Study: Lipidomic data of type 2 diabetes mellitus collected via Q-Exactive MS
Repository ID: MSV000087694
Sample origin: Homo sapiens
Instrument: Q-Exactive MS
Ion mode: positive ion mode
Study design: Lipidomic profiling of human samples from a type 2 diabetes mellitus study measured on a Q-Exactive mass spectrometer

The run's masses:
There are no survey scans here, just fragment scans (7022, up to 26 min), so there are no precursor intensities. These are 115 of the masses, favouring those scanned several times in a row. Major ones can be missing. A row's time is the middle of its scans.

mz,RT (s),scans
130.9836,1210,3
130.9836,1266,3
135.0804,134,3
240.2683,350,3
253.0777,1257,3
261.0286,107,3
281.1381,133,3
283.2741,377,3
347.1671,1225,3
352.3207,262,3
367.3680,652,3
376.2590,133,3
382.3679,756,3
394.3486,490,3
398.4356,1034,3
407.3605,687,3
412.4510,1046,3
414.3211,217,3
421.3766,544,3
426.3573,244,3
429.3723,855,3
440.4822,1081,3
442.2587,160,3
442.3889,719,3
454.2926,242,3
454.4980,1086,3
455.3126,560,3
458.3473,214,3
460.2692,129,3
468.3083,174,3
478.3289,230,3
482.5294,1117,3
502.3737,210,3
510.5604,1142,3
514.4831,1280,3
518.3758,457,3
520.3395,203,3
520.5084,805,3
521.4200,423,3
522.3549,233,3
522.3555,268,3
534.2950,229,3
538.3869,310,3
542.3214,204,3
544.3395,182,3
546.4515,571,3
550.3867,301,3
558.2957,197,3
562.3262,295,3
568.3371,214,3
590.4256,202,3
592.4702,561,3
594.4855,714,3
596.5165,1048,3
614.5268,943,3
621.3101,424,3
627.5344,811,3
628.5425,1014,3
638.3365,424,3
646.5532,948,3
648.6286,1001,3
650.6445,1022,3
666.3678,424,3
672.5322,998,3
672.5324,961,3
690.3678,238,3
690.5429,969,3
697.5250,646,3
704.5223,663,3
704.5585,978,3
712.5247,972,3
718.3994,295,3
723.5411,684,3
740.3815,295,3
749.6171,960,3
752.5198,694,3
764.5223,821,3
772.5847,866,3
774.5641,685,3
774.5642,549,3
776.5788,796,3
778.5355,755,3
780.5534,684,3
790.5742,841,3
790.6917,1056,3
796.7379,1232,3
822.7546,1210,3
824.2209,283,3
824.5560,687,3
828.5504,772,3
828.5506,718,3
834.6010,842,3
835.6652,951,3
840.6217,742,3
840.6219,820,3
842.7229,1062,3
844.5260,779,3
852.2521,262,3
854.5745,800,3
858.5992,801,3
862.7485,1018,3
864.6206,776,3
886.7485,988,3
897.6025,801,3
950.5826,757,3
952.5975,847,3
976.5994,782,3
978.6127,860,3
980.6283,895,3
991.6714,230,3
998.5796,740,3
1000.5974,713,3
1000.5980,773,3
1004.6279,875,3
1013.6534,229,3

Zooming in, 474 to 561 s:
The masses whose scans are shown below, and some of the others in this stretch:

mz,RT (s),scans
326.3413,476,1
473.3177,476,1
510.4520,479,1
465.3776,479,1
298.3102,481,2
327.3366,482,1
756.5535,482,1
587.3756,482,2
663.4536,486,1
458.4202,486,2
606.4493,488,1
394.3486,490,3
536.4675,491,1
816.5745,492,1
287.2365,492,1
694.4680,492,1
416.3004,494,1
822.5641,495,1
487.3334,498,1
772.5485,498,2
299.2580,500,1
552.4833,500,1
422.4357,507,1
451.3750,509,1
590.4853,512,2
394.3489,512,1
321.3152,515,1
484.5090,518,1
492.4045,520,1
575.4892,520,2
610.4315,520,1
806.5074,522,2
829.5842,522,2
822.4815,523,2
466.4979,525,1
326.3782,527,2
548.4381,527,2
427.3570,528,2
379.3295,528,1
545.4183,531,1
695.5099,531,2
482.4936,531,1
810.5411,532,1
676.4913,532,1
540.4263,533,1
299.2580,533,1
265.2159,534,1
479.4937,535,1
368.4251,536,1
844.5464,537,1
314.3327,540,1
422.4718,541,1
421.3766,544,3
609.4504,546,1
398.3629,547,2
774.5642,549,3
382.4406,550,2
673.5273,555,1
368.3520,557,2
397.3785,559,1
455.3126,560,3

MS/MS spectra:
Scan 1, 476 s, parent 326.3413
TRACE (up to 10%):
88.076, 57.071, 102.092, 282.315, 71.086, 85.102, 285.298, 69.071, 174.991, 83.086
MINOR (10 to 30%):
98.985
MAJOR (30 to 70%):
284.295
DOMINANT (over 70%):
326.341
Ion C21H44NO+, likely [M+H]+ of C21H43NO; structure open. Class: Fatty Acyls.
Chance of each structure for C21H43NO [M+H]+: N-propan-2-yloctadecanamide, CCCCCCCCCCCCCCCCCC(=O)NC(C)C (44%) | 16-methyl-N-propan-2-ylheptadecanamide, CC(C)CCCCCCCCCCCCCCC(=O)NC(C)C (3%) | not listed (53%)
Fragment ions: 57.071: C4H9+ | 69.071: C5H9+ | 71.086: C5H11+ | 83.086: C6H11+ | 85.102: C6H13+ | 88.076: C4H10NO+ | 102.092: C5H12NO+ | 284.295: C18H38NO+ | 326.341: C21H44NO+ (precursor)

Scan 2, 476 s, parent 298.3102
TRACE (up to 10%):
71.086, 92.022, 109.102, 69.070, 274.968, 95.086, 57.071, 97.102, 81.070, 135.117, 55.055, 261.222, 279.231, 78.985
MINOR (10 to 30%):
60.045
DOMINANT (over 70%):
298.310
Composition C19H40NO+; not identified further.
Fragment ions: 55.055: C4H7+ | 57.071: C4H9+ | 60.045: C2H6NO+ | 69.070: C5H9+ | 71.086: C5H11+ | 81.070: C6H9+ | 95.086: C7H11+ | 97.102: C7H13+ | 109.102: C8H13+ | 135.117: C10H15+ | 298.310: C19H40NO+ (precursor)

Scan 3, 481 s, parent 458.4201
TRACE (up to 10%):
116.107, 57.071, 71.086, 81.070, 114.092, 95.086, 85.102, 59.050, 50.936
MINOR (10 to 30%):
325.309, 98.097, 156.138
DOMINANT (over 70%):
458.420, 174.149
Composition C27H56NO4+; not identified further. Class: Fatty Acyls.
Fragment ions: 57.071: C4H9+ | 59.050: C3H7O+ | 71.086: C5H11+ | 81.070: C6H9+ | 85.102: C6H13+ | 95.086: C7H11+ | 98.097: C6H12N+ | 114.092: C6H12NO+ | 116.107: C6H14NO+ | 156.138: C9H18NO+ | 174.149: C9H20NO2+ | 458.420: C27H56NO4+ (precursor)

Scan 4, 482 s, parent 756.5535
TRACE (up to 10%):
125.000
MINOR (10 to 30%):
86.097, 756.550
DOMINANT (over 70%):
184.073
PC 34:3, C42H78NO8P, [M+H]+; phosphatidylcholine by its class-specific fragments. Only the total of carbons and double bonds is known.
Fragment ions: 86.097: C5H12N+ | 125.000: C2H6O4P+ | 184.073: C5H15NO4P+ | 756.550: C42H79NO8P+ (precursor)

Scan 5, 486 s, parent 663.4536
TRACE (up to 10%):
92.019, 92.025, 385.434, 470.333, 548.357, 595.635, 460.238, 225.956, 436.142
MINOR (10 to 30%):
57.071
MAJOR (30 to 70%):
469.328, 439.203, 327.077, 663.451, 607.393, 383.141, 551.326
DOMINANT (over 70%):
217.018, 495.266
Tentative composition C42H64O4P+. The call may need more than this one scan.

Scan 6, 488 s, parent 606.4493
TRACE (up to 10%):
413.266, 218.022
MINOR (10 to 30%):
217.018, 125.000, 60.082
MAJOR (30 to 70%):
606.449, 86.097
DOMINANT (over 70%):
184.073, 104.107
Fragments are those of a lysophosphatidylcholine. Mass fits LPC 24:1, C32H64NO7P, as [M+H]+.
Fragment ions: 60.082: C3H10N+ | 86.097: C5H12N+ | 104.107: C5H14NO+ | 125.000: C2H6O4P+ | 184.073: C5H15NO4P+ | 606.449: C32H65NO7P+ (precursor)

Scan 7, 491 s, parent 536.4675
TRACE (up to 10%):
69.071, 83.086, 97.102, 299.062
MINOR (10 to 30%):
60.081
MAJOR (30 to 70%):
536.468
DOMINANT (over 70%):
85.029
Composition C33H62NO4+; not identified further. Class: Fatty Acyls.
Fragment ions: 60.081: C3H10N+ | 69.071: C5H9+ | 83.086: C6H11+ | 85.029: C4H5O2+ | 97.102: C7H13+ | 536.468: C33H62NO4+ (precursor)

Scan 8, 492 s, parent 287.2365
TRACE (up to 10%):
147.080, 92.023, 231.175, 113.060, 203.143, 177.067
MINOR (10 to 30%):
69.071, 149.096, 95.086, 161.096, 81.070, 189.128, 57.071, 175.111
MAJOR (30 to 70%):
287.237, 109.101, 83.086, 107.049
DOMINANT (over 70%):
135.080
Composition C20H31O+; not identified further.
Fragment ions: 57.071: C4H9+ | 69.071: C5H9+ | 81.070: C6H9+ | 83.086: C6H11+ | 95.086: C7H11+ | 107.049: C7H7O+ | 109.101: C8H13+ | 135.080: C9H11O+ | 147.080: C10H11O+ | 149.096: C10H13O+ | 161.096: C11H13O+ | 175.111: C12H15O+ | 189.128: C13H17O+ | 231.175: C16H23O+ | 287.237: C20H31O+ (precursor)

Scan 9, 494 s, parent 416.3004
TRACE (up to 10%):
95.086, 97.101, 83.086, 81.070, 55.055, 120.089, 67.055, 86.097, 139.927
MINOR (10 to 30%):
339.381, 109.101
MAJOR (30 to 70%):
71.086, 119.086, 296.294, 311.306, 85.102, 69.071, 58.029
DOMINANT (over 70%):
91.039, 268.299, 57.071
Composition C22H42NO6+; not identified further.
Fragment ions: 55.055: C4H7+ | 57.071: C4H9+ | 58.029: C2H4NO+ | 67.055: C5H7+ | 69.071: C5H9+ | 71.086: C5H11+ | 81.070: C6H9+ | 83.086: C6H11+ | 85.102: C6H13+ | 86.097: C5H12N+ | 91.039: C3H7O3+ | 95.086: C7H11+ | 97.101: C7H13+ | 109.101: C8H13+ | 119.086: C9H11+

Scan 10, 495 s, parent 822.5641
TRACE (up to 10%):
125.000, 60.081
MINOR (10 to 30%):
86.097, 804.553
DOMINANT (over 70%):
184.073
Ion C46H81NO9P+, likely [M+H]+ of C46H80NO9P; structure open.
Fragment ions: 60.081: C3H10N+ | 86.097: C5H12N+ | 125.000: C2H6O4P+ | 184.073: C5H15NO4P+

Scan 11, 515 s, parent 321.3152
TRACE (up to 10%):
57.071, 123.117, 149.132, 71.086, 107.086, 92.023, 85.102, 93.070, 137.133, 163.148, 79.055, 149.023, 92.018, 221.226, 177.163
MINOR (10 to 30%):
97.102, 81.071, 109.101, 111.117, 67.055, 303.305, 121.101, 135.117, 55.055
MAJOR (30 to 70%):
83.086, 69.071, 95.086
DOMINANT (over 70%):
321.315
Composition C22H41O+; not identified further. Possibly formed in the source.
Fragment ions: 55.055: C4H7+ | 57.071: C4H9+ | 67.055: C5H7+ | 69.071: C5H9+ | 71.086: C5H11+ | 79.055: C6H7+ | 81.071: C6H9+ | 83.086: C6H11+ | 85.102: C6H13+ | 93.070: C7H9+ | 95.086: C7H11+ | 97.102: C7H13+ | 107.086: C8H11+ | 109.101: C8H13+ | 111.117: C8H15+ | 121.101: C9H13+ | 123.117: C9H15+ | 135.117: C10H15+ | 137.133: C10H17+ | 149.132: C11H17+ | 163.148: C12H19+ | 221.226: C16H29+ | 303.305: C22H39+ | 321.315: C22H41O+ (precursor)

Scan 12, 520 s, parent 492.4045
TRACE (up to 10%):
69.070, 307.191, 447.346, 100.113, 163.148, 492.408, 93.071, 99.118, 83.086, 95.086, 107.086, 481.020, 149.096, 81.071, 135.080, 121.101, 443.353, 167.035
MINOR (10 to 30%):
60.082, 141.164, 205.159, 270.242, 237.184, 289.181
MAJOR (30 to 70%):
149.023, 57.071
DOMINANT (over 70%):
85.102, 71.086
Composition C30H54NO4+; not identified further.
Fragment ions: 57.071: C4H9+ | 69.070: C5H9+ | 71.086: C5H11+ | 81.071: C6H9+ | 83.086: C6H11+ | 85.102: C6H13+ | 93.071: C7H9+ | 95.086: C7H11+ | 99.118: C7H15+ | 107.086: C8H11+ | 121.101: C9H13+ | 135.080: C9H11O+ | 141.164: C10H21+ | 149.023: C8H5O3+ | 149.096: C10H13O+ | 163.148: C12H19+ | 167.035: C8H7O4+ | 205.159: C14H21O+ | 307.191: C18H27O4+ | 443.353: C29H47O3+ | 492.408: C30H54NO4+ (precursor)

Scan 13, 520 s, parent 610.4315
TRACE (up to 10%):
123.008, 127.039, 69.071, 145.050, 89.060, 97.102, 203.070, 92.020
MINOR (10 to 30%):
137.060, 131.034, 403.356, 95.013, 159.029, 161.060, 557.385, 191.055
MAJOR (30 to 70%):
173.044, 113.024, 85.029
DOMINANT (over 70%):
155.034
Ion C34H60NO8+, likely [M+NH4]+ of C34H56O8; structure open.
Fragment ions: 69.071: C5H9+ | 85.029: C4H5O2+ | 95.013: C5H3O2+ | 97.102: C7H13+ | 113.024: C5H5O3+ | 127.039: C6H7O3+ | 131.034: C5H7O4+ | 137.060: C8H9O2+ | 145.050: C6H9O4+ | 155.034: C7H7O4+ | 159.029: C6H7O5+ | 161.060: C10H9O2+ | 173.044: C7H9O5+ | 191.055: C7H11O6+ | 203.070: C12H11O3+ | 557.385: C34H53O6+

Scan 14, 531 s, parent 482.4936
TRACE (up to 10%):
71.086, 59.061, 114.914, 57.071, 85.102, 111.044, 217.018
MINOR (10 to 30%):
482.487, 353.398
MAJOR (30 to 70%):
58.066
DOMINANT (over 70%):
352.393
Tentative composition C31H64NO2+.

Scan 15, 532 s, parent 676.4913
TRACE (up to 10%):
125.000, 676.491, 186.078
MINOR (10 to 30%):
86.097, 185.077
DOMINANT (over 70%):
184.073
Lipid: PC 28:1 (C36H70NO8P, [M+H]+). Sum composition; the individual chains are not resolved.
Fragment ions: 86.097: C5H12N+ | 125.000: C2H6O4P+ | 184.073: C5H15NO4P+ | 676.491: C36H71NO8P+ (precursor)

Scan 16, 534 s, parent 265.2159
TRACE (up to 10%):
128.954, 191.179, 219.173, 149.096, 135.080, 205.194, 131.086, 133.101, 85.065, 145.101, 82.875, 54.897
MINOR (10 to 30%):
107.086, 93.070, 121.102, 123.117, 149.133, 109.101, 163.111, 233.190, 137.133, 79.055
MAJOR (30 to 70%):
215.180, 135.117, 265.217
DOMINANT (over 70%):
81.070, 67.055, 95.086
Composition C17H29O2+; not identified further.
Fragment ions: 67.055: C5H7+ | 79.055: C6H7+ | 81.070: C6H9+ | 85.065: C5H9O+ | 93.070: C7H9+ | 95.086: C7H11+ | 107.086: C8H11+ | 109.101: C8H13+ | 121.102: C9H13+ | 123.117: C9H15+ | 131.086: C10H11+ | 133.101: C10H13+ | 135.080: C9H11O+ | 135.117: C10H15+ | 137.133: C10H17+ | 145.101: C11H13+ | 149.096: C10H13O+ | 149.133: C11H17+ | 163.111: C11H15O+ | 215.180: C16H23+ | 233.190: C16H25O+ | 265.217: C17H29O2+ (precursor)

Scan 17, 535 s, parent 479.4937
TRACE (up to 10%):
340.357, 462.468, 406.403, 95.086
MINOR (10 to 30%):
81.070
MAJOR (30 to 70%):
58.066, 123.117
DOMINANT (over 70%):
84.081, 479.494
Ion C31H63N2O+, likely [M+H]+ of C31H62N2O; structure open.
Chance of each structure for C31H62N2O [M+H]+: CCCCCCCCCCCCCCCCCCCCCC(=O)NC1CC(C)(C)NC(C)(C)C1 (in silico) (19%) | not listed (81%)
Fragment ions: 58.066: C3H8N+ | 81.070: C6H9+ | 84.081: C5H10N+ | 95.086: C7H11+ | 123.117: C9H15+ | 340.357: C22H46NO+ | 462.468: C31H60NO+ | 479.494: C31H63N2O+ (precursor)

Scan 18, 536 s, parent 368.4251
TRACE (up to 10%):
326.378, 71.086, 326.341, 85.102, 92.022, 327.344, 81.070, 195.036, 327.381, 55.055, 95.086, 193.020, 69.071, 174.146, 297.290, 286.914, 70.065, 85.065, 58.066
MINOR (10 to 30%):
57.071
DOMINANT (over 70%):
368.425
Composition C25H54N+; not identified further.
Fragment ions: 55.055: C4H7+ | 57.071: C4H9+ | 58.066: C3H8N+ | 69.071: C5H9+ | 71.086: C5H11+ | 85.102: C6H13+ | 326.378: C22H48N+ | 368.425: C25H54N+ (precursor)

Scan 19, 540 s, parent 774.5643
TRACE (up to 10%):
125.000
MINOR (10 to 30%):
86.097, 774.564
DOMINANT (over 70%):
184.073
Composition C42H81NO9P+; not identified further. Class: Glycerophospholipids.
Fragment ions: 86.097: C5H12N+ | 125.000: C2H6O4P+ | 184.073: C5H15NO4P+ | 774.564: C42H81NO9P+ (precursor)

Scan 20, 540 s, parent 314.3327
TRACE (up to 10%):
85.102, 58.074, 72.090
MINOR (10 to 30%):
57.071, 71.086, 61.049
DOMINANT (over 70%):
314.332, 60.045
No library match. No confident formula. Low-mass fragments fit 85.102 C6H13+, 71.086 C5H11+.

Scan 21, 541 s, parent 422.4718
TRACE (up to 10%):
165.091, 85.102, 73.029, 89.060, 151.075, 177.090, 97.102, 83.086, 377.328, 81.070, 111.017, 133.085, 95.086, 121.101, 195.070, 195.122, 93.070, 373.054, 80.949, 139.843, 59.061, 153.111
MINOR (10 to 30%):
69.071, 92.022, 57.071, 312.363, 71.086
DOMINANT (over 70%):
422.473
Composition C29H60N+; not identified further.
Fragment ions: 57.071: C4H9+ | 69.071: C5H9+ | 71.086: C5H11+ | 81.070: C6H9+ | 83.086: C6H11+ | 85.102: C6H13+ | 95.086: C7H11+ | 97.102: C7H13+ | 312.363: C21H46N+ | 422.473: C29H60N+ (precursor)

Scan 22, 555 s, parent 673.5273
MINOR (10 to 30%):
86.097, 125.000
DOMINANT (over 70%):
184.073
sphingomyelin; SM 32:2;O2; C37H73N2O6P; [M+H]+.
Fragment ions: 86.097: C5H12N+ | 125.000: C2H6O4P+ | 184.073: C5H15NO4P+

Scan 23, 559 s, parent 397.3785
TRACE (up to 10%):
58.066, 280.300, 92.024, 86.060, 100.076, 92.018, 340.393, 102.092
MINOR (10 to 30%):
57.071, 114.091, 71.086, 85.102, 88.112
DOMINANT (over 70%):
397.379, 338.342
Tentative composition C24H49N2O2+.
Fragment ions: 57.071: C4H9+ | 58.066: C3H8N+ | 71.086: C5H11+ | 85.102: C6H13+ | 86.060: C4H8NO+ | 88.112: C5H14N+ | 100.076: C5H10NO+ | 102.092: C5H12NO+ | 114.091: C6H12NO+ | 338.342: C22H44NO+ | 397.379: C24H49N2O2+ (precursor)

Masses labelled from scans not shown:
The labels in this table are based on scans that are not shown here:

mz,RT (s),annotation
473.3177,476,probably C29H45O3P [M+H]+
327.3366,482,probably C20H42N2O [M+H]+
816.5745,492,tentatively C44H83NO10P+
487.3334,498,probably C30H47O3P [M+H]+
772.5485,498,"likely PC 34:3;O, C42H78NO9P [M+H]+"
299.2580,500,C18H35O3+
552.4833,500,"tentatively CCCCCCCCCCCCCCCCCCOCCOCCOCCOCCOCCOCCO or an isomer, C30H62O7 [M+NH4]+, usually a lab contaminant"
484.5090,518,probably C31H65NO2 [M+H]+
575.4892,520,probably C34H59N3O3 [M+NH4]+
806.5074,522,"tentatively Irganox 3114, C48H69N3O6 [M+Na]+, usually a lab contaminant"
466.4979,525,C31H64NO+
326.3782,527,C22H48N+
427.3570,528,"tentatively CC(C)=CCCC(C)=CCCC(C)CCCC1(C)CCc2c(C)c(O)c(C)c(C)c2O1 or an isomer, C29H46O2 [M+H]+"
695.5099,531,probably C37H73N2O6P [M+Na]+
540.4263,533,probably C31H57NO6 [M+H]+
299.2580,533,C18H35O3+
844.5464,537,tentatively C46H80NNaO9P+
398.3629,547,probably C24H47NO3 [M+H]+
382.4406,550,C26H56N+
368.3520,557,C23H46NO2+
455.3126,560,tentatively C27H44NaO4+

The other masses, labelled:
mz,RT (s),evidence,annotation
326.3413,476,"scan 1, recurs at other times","probably C21H43NO [M+H]+ (perhaps background, or a peak's tail)"
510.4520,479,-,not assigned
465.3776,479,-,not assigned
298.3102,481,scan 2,C19H40NO+
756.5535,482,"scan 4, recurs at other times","PC 34:3, C42H78NO8P [M+H]+ (perhaps background, or a peak's tail)"
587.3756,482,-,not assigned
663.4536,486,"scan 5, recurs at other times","tentatively C42H64O4P+ (perhaps background, or a peak's tail)"
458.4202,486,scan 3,C27H56NO4+
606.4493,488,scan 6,"LPC 24:1, C32H64NO7P [M+H]+"
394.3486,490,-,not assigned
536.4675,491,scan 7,C33H62NO4+
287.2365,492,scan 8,C20H31O+
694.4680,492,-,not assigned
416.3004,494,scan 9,C22H42NO6+
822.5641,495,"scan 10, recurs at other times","probably C46H80NO9P [M+H]+ (perhaps background, or a peak's tail)"
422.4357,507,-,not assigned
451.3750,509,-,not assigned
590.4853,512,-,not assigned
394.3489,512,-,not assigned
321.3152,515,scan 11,C22H41O+
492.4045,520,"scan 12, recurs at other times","C30H54NO4+ (perhaps background, or a peak's tail)"
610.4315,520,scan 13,probably C34H56O8 [M+NH4]+
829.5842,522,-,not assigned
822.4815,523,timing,"probably [M+K]+ of the molecule that gives 806.5074 (tentatively Irganox 3114), usually a lab contaminant"
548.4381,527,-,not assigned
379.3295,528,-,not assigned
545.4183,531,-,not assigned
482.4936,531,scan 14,tentatively C31H64NO2+
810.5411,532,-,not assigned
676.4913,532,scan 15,"PC 28:1, C36H70NO8P [M+H]+"
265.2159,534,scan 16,C17H29O2+
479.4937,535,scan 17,probably C31H62N2O [M+H]+
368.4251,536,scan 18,C25H54N+
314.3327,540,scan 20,not assigned
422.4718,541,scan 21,C29H60N+
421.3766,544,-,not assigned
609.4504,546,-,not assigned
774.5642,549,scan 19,C42H81NO9P+
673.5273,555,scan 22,"SM 32:2;O2, C37H73N2O6P [M+H]+"
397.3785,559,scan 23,tentatively C24H49N2O2+

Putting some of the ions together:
- At 522 s, 2 masses probably come from one molecule, tentatively Irganox 3114 (C48H69N3O6), usually a lab contaminant: 806.5074 [M+Na]+ and 822.4815 [M+K]+.